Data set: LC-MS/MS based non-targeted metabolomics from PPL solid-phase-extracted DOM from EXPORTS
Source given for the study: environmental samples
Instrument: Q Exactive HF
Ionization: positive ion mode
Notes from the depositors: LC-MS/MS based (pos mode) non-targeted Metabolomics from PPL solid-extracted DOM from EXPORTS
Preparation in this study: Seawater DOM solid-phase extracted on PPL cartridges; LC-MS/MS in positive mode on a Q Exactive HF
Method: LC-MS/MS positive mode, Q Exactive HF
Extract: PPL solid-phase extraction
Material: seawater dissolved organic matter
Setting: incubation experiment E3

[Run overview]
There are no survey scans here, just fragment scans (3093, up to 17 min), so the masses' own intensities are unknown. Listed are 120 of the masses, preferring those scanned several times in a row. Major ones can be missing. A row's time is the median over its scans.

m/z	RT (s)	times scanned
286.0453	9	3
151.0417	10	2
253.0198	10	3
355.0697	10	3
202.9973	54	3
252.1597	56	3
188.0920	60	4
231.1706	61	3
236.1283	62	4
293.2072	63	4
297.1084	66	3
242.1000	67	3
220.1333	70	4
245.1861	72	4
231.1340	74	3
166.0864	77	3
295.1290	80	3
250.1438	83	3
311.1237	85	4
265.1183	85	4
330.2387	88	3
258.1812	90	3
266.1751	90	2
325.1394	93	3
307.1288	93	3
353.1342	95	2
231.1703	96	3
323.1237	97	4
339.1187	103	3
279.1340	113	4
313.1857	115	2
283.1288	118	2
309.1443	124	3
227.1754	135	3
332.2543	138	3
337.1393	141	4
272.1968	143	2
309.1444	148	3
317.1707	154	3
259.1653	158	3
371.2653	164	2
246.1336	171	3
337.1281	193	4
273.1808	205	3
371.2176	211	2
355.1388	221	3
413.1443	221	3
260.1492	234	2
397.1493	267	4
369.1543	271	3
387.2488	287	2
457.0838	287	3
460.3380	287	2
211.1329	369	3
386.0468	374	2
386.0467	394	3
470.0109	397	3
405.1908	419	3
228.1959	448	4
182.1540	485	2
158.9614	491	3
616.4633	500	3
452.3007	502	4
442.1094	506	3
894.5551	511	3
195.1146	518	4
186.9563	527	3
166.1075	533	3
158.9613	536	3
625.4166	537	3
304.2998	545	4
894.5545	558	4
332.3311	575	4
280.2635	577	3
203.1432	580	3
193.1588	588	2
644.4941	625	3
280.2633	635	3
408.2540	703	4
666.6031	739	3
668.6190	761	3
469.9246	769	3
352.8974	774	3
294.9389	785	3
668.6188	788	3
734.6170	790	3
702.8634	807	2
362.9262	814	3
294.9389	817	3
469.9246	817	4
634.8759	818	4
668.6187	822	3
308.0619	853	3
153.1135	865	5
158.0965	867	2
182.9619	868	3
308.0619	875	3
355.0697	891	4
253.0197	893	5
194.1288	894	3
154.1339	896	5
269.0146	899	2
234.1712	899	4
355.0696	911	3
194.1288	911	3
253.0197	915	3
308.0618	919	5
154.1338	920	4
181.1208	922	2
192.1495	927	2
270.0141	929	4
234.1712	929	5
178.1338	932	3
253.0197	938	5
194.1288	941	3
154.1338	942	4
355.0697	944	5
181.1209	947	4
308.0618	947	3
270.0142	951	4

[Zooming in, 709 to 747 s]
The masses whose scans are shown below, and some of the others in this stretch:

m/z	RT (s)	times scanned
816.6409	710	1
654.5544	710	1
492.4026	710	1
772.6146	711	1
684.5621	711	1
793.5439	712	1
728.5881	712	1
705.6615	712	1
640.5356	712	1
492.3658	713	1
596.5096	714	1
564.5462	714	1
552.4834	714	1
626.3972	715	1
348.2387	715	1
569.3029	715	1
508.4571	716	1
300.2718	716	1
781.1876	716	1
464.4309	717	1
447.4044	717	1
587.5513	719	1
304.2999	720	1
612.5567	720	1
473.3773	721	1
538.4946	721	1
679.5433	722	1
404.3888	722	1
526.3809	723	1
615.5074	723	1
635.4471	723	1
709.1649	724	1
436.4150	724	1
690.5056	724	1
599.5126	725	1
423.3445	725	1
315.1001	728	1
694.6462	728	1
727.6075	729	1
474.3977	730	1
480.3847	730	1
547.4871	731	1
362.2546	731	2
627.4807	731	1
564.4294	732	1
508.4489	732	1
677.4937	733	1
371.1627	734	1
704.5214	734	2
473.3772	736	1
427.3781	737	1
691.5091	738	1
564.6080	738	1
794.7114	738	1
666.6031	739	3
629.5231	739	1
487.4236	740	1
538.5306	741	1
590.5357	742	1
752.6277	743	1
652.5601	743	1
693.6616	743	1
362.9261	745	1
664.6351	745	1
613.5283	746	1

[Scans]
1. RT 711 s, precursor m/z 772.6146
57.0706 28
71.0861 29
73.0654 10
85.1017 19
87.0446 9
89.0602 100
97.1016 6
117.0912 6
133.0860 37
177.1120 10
Tentatively CCCCCCCCCCCCCCCCCCOCCOCCOCCOCCOCCOCCOCCOCCOCCOCCOCCO or a related isomer (C40H82O12, [M+NH4]+). Class: Organooxygen compounds.
Assigned peaks:
- 57.0706 C4H9+
- 71.0861 C5H11+
- 73.0654 C4H9O+
- 85.1017 C6H13+
- 87.0446 C4H7O2+
- 89.0602 C4H9O2+
- 97.1016 C7H13+
- 117.0912 C6H13O2+
- 133.0860 C6H13O3+
- 177.1120 C8H17O4+

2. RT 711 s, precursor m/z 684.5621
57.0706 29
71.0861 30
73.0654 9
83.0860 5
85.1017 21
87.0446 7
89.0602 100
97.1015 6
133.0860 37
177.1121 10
Tentatively CCCCCCCCCCCCCCCCCCOCCOCCOCCOCCOCCOCCOCCOCCOCCO or a related isomer (C36H74O10, [M+NH4]+).
Assigned peaks:
- 57.0706 C4H9+
- 71.0861 C5H11+
- 73.0654 C4H9O+
- 83.0860 C6H11+
- 85.1017 C6H13+
- 87.0446 C4H7O2+
- 97.1015 C7H13+

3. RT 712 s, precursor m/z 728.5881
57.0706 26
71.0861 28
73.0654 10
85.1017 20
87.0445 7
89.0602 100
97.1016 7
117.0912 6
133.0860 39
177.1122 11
Tentatively CCCCCCCCCCCCCCCCCCOCCOCCOCCOCCOCCOCCOCCOCCOCCOCCO or a related isomer (C38H78O11, [M+NH4]+). Class: Organooxygen compounds.
Assigned peaks:
- 57.0706 C4H9+
- 71.0861 C5H11+
- 73.0654 C4H9O+
- 85.1017 C6H13+
- 87.0445 C4H7O2+
- 97.1016 C7H13+
- 117.0912 C6H13O2+

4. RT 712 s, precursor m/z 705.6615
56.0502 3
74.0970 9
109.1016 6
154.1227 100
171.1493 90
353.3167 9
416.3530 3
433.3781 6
Small ions: 171.1493 C9H19N2O+, 154.1227 C9H16NO+, 109.1016 C8H13+, 74.0970 C4H12N+. Candidate ion formulas, none certain: C43H85N4O3+ 0.21. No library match.

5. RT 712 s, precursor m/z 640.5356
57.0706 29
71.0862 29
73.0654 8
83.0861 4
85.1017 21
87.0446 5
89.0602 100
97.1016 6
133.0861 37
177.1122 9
Tentatively CCCCCCCCCCCCCCCCCCOCCOCCOCCOCCOCCOCCOCCOCCO or a related isomer (C34H70O9, [M+NH4]+).
Assigned peaks:
- 57.0706 C4H9+
- 71.0862 C5H11+
- 73.0654 C4H9O+
- 83.0861 C6H11+
- 85.1017 C6H13+
- 87.0446 C4H7O2+
- 97.1016 C7H13+

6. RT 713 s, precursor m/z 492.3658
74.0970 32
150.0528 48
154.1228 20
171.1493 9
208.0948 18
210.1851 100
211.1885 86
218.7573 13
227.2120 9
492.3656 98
Small ions: 171.1493 C9H19N2O+, 154.1228 C9H16NO+, 74.0970 C4H12N+. No confident formula. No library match.

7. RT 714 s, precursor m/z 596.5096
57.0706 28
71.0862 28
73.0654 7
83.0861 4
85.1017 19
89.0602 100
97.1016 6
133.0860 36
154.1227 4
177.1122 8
Tentatively CCCCCCCCCCCCCCCCCCOCCOCCOCCOCCOCCOCCOCCO or a related isomer (C32H66O8, [M+NH4]+). Class: Organooxygen compounds.
Assigned peaks:
- 57.0706 C4H9+
- 71.0862 C5H11+
- 73.0654 C4H9O+
- 83.0861 C6H11+
- 85.1017 C6H13+
- 97.1016 C7H13+
- 154.1227 C9H16NO+

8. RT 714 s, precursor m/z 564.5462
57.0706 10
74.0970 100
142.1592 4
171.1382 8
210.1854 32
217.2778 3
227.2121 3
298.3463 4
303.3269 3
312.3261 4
Small ions: 171.1382 C10H19O2+, 74.0970 C4H12N+. Candidate ion formulas, none certain: C35H70N3O2+ 0.45. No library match.

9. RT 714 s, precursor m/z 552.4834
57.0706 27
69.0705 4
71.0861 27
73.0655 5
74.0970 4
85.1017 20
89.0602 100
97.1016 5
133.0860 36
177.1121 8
Tentatively CCCCCCCCCCCCCCCCCCOCCOCCOCCOCCOCCOCCO or a related isomer (C30H62O7, [M+NH4]+).
Assigned peaks:
- 57.0706 C4H9+
- 69.0705 C5H9+
- 71.0861 C5H11+
- 73.0655 C4H9O+
- 85.1017 C6H13+
- 97.1016 C7H13+

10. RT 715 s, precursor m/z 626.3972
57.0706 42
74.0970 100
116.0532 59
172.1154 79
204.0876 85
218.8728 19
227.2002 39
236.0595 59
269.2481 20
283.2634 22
Small ions: 74.0970 C4H12N+. No confident formula. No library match.

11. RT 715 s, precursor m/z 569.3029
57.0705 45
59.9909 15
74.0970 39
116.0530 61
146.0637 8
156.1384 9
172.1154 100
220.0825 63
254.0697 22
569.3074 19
Small ions: 156.1384 C9H18NO+, 74.0970 C4H12N+. Candidate ion formulas, none certain: C25H50N2O8PS+ 0.14. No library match.

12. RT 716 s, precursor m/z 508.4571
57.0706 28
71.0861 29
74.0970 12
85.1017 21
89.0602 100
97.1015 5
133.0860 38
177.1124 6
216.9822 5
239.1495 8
C28H62NO6+; most likely C28H58O6 as [M+NH4]+. No structure assigned. Class: Organooxygen compounds.
Ranked candidates for C28H58O6 [M+NH4]+:
- 2-[2-[2-[2-(2-octadecoxyethoxy)ethoxy]ethoxy]ethoxy]ethanol, CCCCCCCCCCCCCCCCCCOCCOCCOCCOCCOCCO: 0.49
- other: 0.51
Assigned peaks:
- 57.0706 C4H9+
- 71.0861 C5H11+
- 85.1017 C6H13+
- 97.1015 C7H13+
- 239.1495 C10H23O6+

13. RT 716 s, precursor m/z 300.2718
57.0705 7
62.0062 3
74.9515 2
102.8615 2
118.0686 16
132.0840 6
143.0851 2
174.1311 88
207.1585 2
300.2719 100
Tentative composition C18H38NS+.
Assigned peaks:
- 57.0705 C4H9+
- 118.0686 C5H12NS+
- 132.0840 C6H14NS+
- 174.1311 C9H20NS+
- 300.2719 C18H38NS+ (precursor)

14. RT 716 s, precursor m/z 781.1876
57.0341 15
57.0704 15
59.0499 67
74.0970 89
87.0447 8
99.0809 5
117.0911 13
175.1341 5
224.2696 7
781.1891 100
Small ions: 117.0911 C6H13O2+, 99.0809 C6H11O+, 87.0447 C4H7O2+, 74.0970 C4H12N+, 57.0704 C4H9+. No confident formula. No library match.

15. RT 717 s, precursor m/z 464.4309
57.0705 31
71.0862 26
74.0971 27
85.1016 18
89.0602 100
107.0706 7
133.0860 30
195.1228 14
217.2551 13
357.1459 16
Composition C26H58NO5+; not identified further. Class: Organooxygen compounds.
Assigned peaks:
- 57.0705 C4H9+
- 71.0862 C5H11+
- 85.1016 C6H13+
- 107.0706 C4H11O3+
- 195.1228 C8H19O5+

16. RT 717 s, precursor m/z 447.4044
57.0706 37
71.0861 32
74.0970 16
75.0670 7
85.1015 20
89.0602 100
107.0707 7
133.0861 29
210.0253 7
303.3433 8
Tentatively 2-[2-[2-(2-octadecoxyethoxy)ethoxy]ethoxy]ethanol, CCCCCCCCCCCCCCCCCCOCCOCCOCCOCCO or a related isomer (C26H54O5, [M+H]+). Class: Organooxygen compounds.
Assigned peaks:
- 57.0706 C4H9+
- 71.0861 C5H11+
- 85.1015 C6H13+
- 107.0707 C4H11O3+

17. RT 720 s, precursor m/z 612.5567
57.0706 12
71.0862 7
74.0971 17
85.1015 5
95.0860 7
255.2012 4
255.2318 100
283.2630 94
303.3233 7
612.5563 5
C37H74NO5+; most likely C37H74NO5 as [M]+. No structure assigned.
Ranked candidates for C37H74NO5 [M]+:
- CCCCCCCCCCCCCCCC(=O)OCC[N+](C)(CCO)CCOC(=O)CCCCCCCCCCCCC (in silico): 0.18
- other: 0.82
Assigned peaks:
- 57.0706 C4H9+
- 71.0862 C5H11+
- 74.0971 C4H12N+
- 85.1015 C6H13+
- 95.0860 C7H11+
- 255.2318 C16H31O2+
- 283.2630 C18H35O2+
- 612.5563 C37H74NO5+ (precursor)

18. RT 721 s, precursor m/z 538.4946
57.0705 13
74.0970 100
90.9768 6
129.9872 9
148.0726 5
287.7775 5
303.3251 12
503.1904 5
Small ions: 74.0970 C4H12N+, 57.0705 C4H9+. Candidate ion formulas, none certain: C32H64N3O3+ 0.11. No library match.

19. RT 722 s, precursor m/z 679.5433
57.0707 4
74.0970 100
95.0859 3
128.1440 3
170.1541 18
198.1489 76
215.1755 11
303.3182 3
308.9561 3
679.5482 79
Small ions: 170.1541 C10H20NO+, 74.0970 C4H12N+. No confident formula. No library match.

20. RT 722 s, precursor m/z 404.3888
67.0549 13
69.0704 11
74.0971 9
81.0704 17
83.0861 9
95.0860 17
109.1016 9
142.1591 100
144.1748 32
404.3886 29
C27H50NO+; most likely C27H49NO as [M+H]+. No structure assigned.
Ranked candidates for C27H49NO [M+H]+:
- N-nonyloctadeca-9,12,15-trienamide, CCC=CCC=CCC=CCCCCCCCC(=O)NCCCCCCCCC: 0.27
- amylamine-C22:3, CCC=CCC=CCC=CCCCCCCCCCCCC(=O)NCCCCC: 0.04
- other: 0.69
Assigned peaks:
- 67.0549 C5H7+
- 69.0704 C5H9+
- 74.0971 C4H12N+
- 81.0704 C6H9+
- 83.0861 C6H11+
- 95.0860 C7H11+
- 109.1016 C8H13+
- 142.1591 C9H20N+
- 144.1748 C9H22N+
- 404.3886 C27H50NO+ (precursor)

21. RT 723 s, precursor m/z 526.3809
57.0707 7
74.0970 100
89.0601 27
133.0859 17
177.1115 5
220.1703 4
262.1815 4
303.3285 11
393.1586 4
Small ions: 133.0859 C6H13O3+, 89.0601 C4H9O2+, 74.0970 C4H12N+. Possible markers: 133.0859 (polyethylene glycol unit), 89.0601 (polyethylene glycol unit). No confident formula. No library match.

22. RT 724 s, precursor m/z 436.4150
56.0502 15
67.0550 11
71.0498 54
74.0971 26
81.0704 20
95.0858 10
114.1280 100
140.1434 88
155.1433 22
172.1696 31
The ion is best explained as C28H54NO2+.
Assigned peaks:
- 56.0502 C3H6N+
- 67.0550 C5H7+
- 71.0498 C4H7O+
- 74.0971 C4H12N+
- 81.0704 C6H9+
- 95.0858 C7H11+
- 114.1280 C7H16N+
- 140.1434 C9H18N+
- 155.1433 C10H19O+
- 172.1696 C10H22NO+

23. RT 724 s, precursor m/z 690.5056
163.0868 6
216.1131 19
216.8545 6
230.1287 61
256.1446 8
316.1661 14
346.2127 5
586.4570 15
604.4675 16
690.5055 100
Small ions: 163.0868 C9H11N2O+. No confident formula. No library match.

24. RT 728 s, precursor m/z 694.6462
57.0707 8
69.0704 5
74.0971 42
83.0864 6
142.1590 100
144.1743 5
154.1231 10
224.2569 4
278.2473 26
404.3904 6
Small ions: 154.1231 C9H16NO+, 142.1590 C9H20N+, 74.0971 C4H12N+. No confident formula. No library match.

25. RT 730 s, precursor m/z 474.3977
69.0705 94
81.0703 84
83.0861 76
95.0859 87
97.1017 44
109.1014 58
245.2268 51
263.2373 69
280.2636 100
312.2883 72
Small ions: 109.1014 C8H13+, 97.1017 C7H13+, 95.0859 C7H11+, 83.0861 C6H11+, 81.0703 C6H9+, 69.0705 C5H9+. Candidate ion formulas, none certain: C27H56NO3S+ 0.38. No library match.

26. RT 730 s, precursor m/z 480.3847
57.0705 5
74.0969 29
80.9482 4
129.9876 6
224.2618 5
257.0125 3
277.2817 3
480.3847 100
Small ions: 74.0969 C4H12N+, 57.0705 C4H9+. Candidate ion formulas, none certain: C32H50NO2+ 0.22. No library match.

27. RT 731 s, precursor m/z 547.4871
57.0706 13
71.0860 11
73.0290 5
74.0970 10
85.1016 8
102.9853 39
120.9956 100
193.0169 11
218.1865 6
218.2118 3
Small ions: 85.1016 C6H13+, 74.0970 C4H12N+, 73.0290 C3H5O2+, 71.0860 C5H11+. No confident formula. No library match.

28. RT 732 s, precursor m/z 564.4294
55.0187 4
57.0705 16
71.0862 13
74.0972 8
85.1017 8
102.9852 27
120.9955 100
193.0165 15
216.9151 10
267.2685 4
C30H62NO6S+; most likely C30H58O6S as [M+NH4]+. No structure assigned.
Ranked candidates for C30H58O6S [M+NH4]+:
- Propanoic acid, 3,3'-sulfonylbis-, didodecyl ester, CCCCCCCCCCCCOC(=O)CCS(=O)(=O)CCC(=O)OCCCCCCCCCCCC: 0.17
- CCCCCCCCCCC(C)OC(=O)CCS(=O)(=O)CCC(=O)OC(C)CCCCCCCCCC (in silico): 0.03
- other: 0.80
Assigned peaks:
- 55.0187 C3H3O+
- 57.0705 C4H9+
- 71.0862 C5H11+
- 85.1017 C6H13+
- 102.9852 C3H3O2S+
- 120.9955 C3H5O3S+
- 267.2685 C18H35O+

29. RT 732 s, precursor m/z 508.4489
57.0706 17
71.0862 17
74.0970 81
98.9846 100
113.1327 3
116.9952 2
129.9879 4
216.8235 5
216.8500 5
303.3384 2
Candidate ion formulas, none certain: C28H63NO4P+ 0.82. If C28H63NO4P+: fragment formulas: 98.9846 H4O4P+, 74.0970 C4H12N+, 71.0862 C5H11+, 57.0706 C4H9+. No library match.

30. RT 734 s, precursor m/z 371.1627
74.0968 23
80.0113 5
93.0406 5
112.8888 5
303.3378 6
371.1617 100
Likely siloxane background ion. A better scan would help confirm this.

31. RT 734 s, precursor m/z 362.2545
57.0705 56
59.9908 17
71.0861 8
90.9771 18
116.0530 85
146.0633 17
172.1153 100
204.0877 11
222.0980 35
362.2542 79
Small ions: 71.0861 C5H11+. No confident formula. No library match.

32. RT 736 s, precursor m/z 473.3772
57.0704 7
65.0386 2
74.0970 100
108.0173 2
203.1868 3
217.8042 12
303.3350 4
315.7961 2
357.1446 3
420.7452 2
Small ions: 74.0970 C4H12N+, 57.0704 C4H9+. Candidate ion formulas, none certain: C26H53N2O3S+ 0.23. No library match.

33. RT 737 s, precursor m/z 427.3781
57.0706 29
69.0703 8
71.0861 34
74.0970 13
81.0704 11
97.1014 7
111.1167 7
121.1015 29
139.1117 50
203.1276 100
C26H51O4+; most likely C26H50O4 as [M+H]+. No structure assigned.
Ranked candidates for C26H50O4 [M+H]+:
- bis (2ethylhexyl) sebacate, CCCCC(CC)COC(=O)CCCCCCCCC(=O)OCC(CC)CCCC: 0.11
- Dioctyl sebacate, CCCCCCCCOC(=O)CCCCCCCCC(=O)OCCCCCCCC: 0.08
- other: 0.81
Assigned peaks:
- 57.0706 C4H9+
- 69.0703 C5H9+
- 71.0861 C5H11+
- 81.0704 C6H9+
- 97.1014 C7H13+
- 111.1167 C8H15+
- 121.1015 C9H13+
- 139.1117 C9H15O+
- 203.1276 C10H19O4+

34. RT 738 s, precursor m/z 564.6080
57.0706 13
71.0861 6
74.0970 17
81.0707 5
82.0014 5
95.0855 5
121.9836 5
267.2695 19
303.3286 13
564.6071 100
Small ions: 95.0855 C7H11+, 74.0970 C4H12N+, 71.0861 C5H11+. No confident formula. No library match.

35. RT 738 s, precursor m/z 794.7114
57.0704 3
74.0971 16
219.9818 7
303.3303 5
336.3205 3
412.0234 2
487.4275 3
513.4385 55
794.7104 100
Small ions: 74.0971 C4H12N+, 57.0704 C4H9+. No confident formula. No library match.

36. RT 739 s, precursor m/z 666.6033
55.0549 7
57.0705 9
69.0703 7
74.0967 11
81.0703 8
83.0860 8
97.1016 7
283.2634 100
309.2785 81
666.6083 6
C41H80NO5+; most likely C41H76O5 as [M+NH4]+. No structure assigned.
Assigned peaks:
- 55.0549 C4H7+
- 57.0705 C4H9+
- 69.0703 C5H9+
- 81.0703 C6H9+
- 83.0860 C6H11+
- 97.1016 C7H13+
- 283.2634 C18H35O2+
- 666.6083 C41H80NO5+ (precursor)

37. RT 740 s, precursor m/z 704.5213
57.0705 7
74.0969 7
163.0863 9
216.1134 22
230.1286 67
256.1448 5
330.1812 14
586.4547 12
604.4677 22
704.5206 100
Small ions: 74.0969 C4H12N+, 57.0705 C4H9+. No confident formula. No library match.

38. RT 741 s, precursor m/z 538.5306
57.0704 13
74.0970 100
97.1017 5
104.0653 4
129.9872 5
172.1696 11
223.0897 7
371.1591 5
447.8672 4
Small ions: 172.1696 C10H22NO+, 97.1017 C7H13+, 74.0970 C4H12N+, 57.0704 C4H9+. Candidate ion formulas, none certain: C33H68N3O2+ 0.47. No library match.

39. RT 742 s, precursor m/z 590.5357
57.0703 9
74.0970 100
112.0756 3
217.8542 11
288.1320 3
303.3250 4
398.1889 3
Small ions: 74.0970 C4H12N+, 57.0703 C4H9+. Candidate ion formulas, none certain: C34H72NO6+ 0.63. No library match.

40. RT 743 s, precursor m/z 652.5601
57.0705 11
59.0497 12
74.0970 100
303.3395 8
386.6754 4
Small ions: 74.0970 C4H12N+, 59.0497 C3H7O+, 57.0705 C4H9+. No confident formula. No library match.

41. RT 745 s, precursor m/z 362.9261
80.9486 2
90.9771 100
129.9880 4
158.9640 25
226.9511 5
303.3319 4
Likely salt cluster ion.

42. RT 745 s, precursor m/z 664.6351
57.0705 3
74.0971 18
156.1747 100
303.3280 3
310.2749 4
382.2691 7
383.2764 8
Small ions: 156.1747 C10H22N+, 74.0971 C4H12N+. Candidate ion formulas, none certain: C41H82N3O3+ 0.24. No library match.

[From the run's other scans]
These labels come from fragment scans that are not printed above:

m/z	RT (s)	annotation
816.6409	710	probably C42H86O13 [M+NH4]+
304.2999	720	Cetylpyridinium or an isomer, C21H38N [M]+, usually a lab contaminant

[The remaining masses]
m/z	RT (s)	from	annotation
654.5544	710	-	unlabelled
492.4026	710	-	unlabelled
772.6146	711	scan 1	tentatively CCCCCCCCCCCCCCCCCCOCCOCCOCCOCCOCCOCCOCCOCCOCCOCCOCCO or an isomer, C40H82O12 [M+NH4]+, usually a lab contaminant
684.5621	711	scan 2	tentatively CCCCCCCCCCCCCCCCCCOCCOCCOCCOCCOCCOCCOCCOCCOCCO or an isomer, C36H74O10 [M+NH4]+, usually a lab contaminant
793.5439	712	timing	probably [M+K]+ of the molecule that gives 772.6146 (C40H82O12), usually a lab contaminant
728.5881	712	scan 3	tentatively CCCCCCCCCCCCCCCCCCOCCOCCOCCOCCOCCOCCOCCOCCOCCOCCO or an isomer, C38H78O11 [M+NH4]+, usually a lab contaminant
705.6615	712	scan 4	unlabelled
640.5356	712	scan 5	tentatively CCCCCCCCCCCCCCCCCCOCCOCCOCCOCCOCCOCCOCCOCCO or an isomer, C34H70O9 [M+NH4]+, usually a lab contaminant
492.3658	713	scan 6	unlabelled
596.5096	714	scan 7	tentatively CCCCCCCCCCCCCCCCCCOCCOCCOCCOCCOCCOCCOCCO or an isomer, C32H66O8 [M+NH4]+, usually a lab contaminant
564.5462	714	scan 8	unlabelled
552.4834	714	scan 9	tentatively CCCCCCCCCCCCCCCCCCOCCOCCOCCOCCOCCOCCO or an isomer, C30H62O7 [M+NH4]+, usually a lab contaminant
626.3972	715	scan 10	unlabelled
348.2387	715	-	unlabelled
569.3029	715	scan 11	unlabelled
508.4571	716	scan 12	probably C28H58O6 [M+NH4]+, in a PEG-type series, so probably a contaminant
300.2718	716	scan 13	tentatively C18H38NS+
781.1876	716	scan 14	unlabelled
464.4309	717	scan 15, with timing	probably [M+NH4]+ of the molecule that gives 447.4044 (C26H54O5), usually a lab contaminant
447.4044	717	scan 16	tentatively 2-[2-[2-(2-octadecoxyethoxy)ethoxy]ethoxy]ethanol or an isomer, C26H54O5 [M+H]+, usually a lab contaminant
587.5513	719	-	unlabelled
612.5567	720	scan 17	probably C37H74NO5 [M]+
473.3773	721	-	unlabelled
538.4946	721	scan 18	unlabelled
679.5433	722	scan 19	unlabelled
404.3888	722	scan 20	probably C27H49NO [M+H]+
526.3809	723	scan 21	unlabelled
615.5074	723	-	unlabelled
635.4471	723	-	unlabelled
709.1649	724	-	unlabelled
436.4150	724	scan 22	C28H54NO2+
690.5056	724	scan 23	unlabelled
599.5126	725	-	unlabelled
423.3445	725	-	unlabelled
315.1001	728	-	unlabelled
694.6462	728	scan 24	unlabelled
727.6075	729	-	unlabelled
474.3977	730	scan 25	unlabelled
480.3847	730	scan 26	unlabelled
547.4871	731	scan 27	unlabelled
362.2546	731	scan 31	unlabelled
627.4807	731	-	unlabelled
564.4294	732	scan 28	probably C30H58O6S [M+NH4]+
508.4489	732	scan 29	unlabelled
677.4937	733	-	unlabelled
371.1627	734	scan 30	probably a siloxane background ion
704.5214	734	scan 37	unlabelled
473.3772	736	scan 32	unlabelled
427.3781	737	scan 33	probably C26H50O4 [M+H]+
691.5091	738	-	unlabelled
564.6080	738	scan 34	unlabelled
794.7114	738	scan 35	unlabelled
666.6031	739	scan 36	probably C41H76O5 [M+NH4]+
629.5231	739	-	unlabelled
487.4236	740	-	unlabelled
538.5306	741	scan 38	unlabelled
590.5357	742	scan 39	unlabelled
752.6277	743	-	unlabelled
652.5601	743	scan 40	unlabelled
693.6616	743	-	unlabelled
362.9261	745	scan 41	probably a salt cluster ion
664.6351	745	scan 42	unlabelled
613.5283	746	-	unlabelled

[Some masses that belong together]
- At 711 s, 2 masses probably come from one molecule, tentatively CCCCCCCCCCCCCCCCCCOCCOCCOCCOCCOCCOCCOCCOCCOCCOCCOCCO or an isomer (C40H82O12), usually a lab contaminant: 772.6146 [M+NH4]+ and 793.5439 [M+K]+.
- At 717 s, 2 masses probably come from one molecule, tentatively 2-[2-[2-(2-octadecoxyethoxy)ethoxy]ethoxy]ethanol or an isomer (C26H54O5), usually a lab contaminant: 447.4044 [M+H]+ and 464.4309 [M+NH4]+.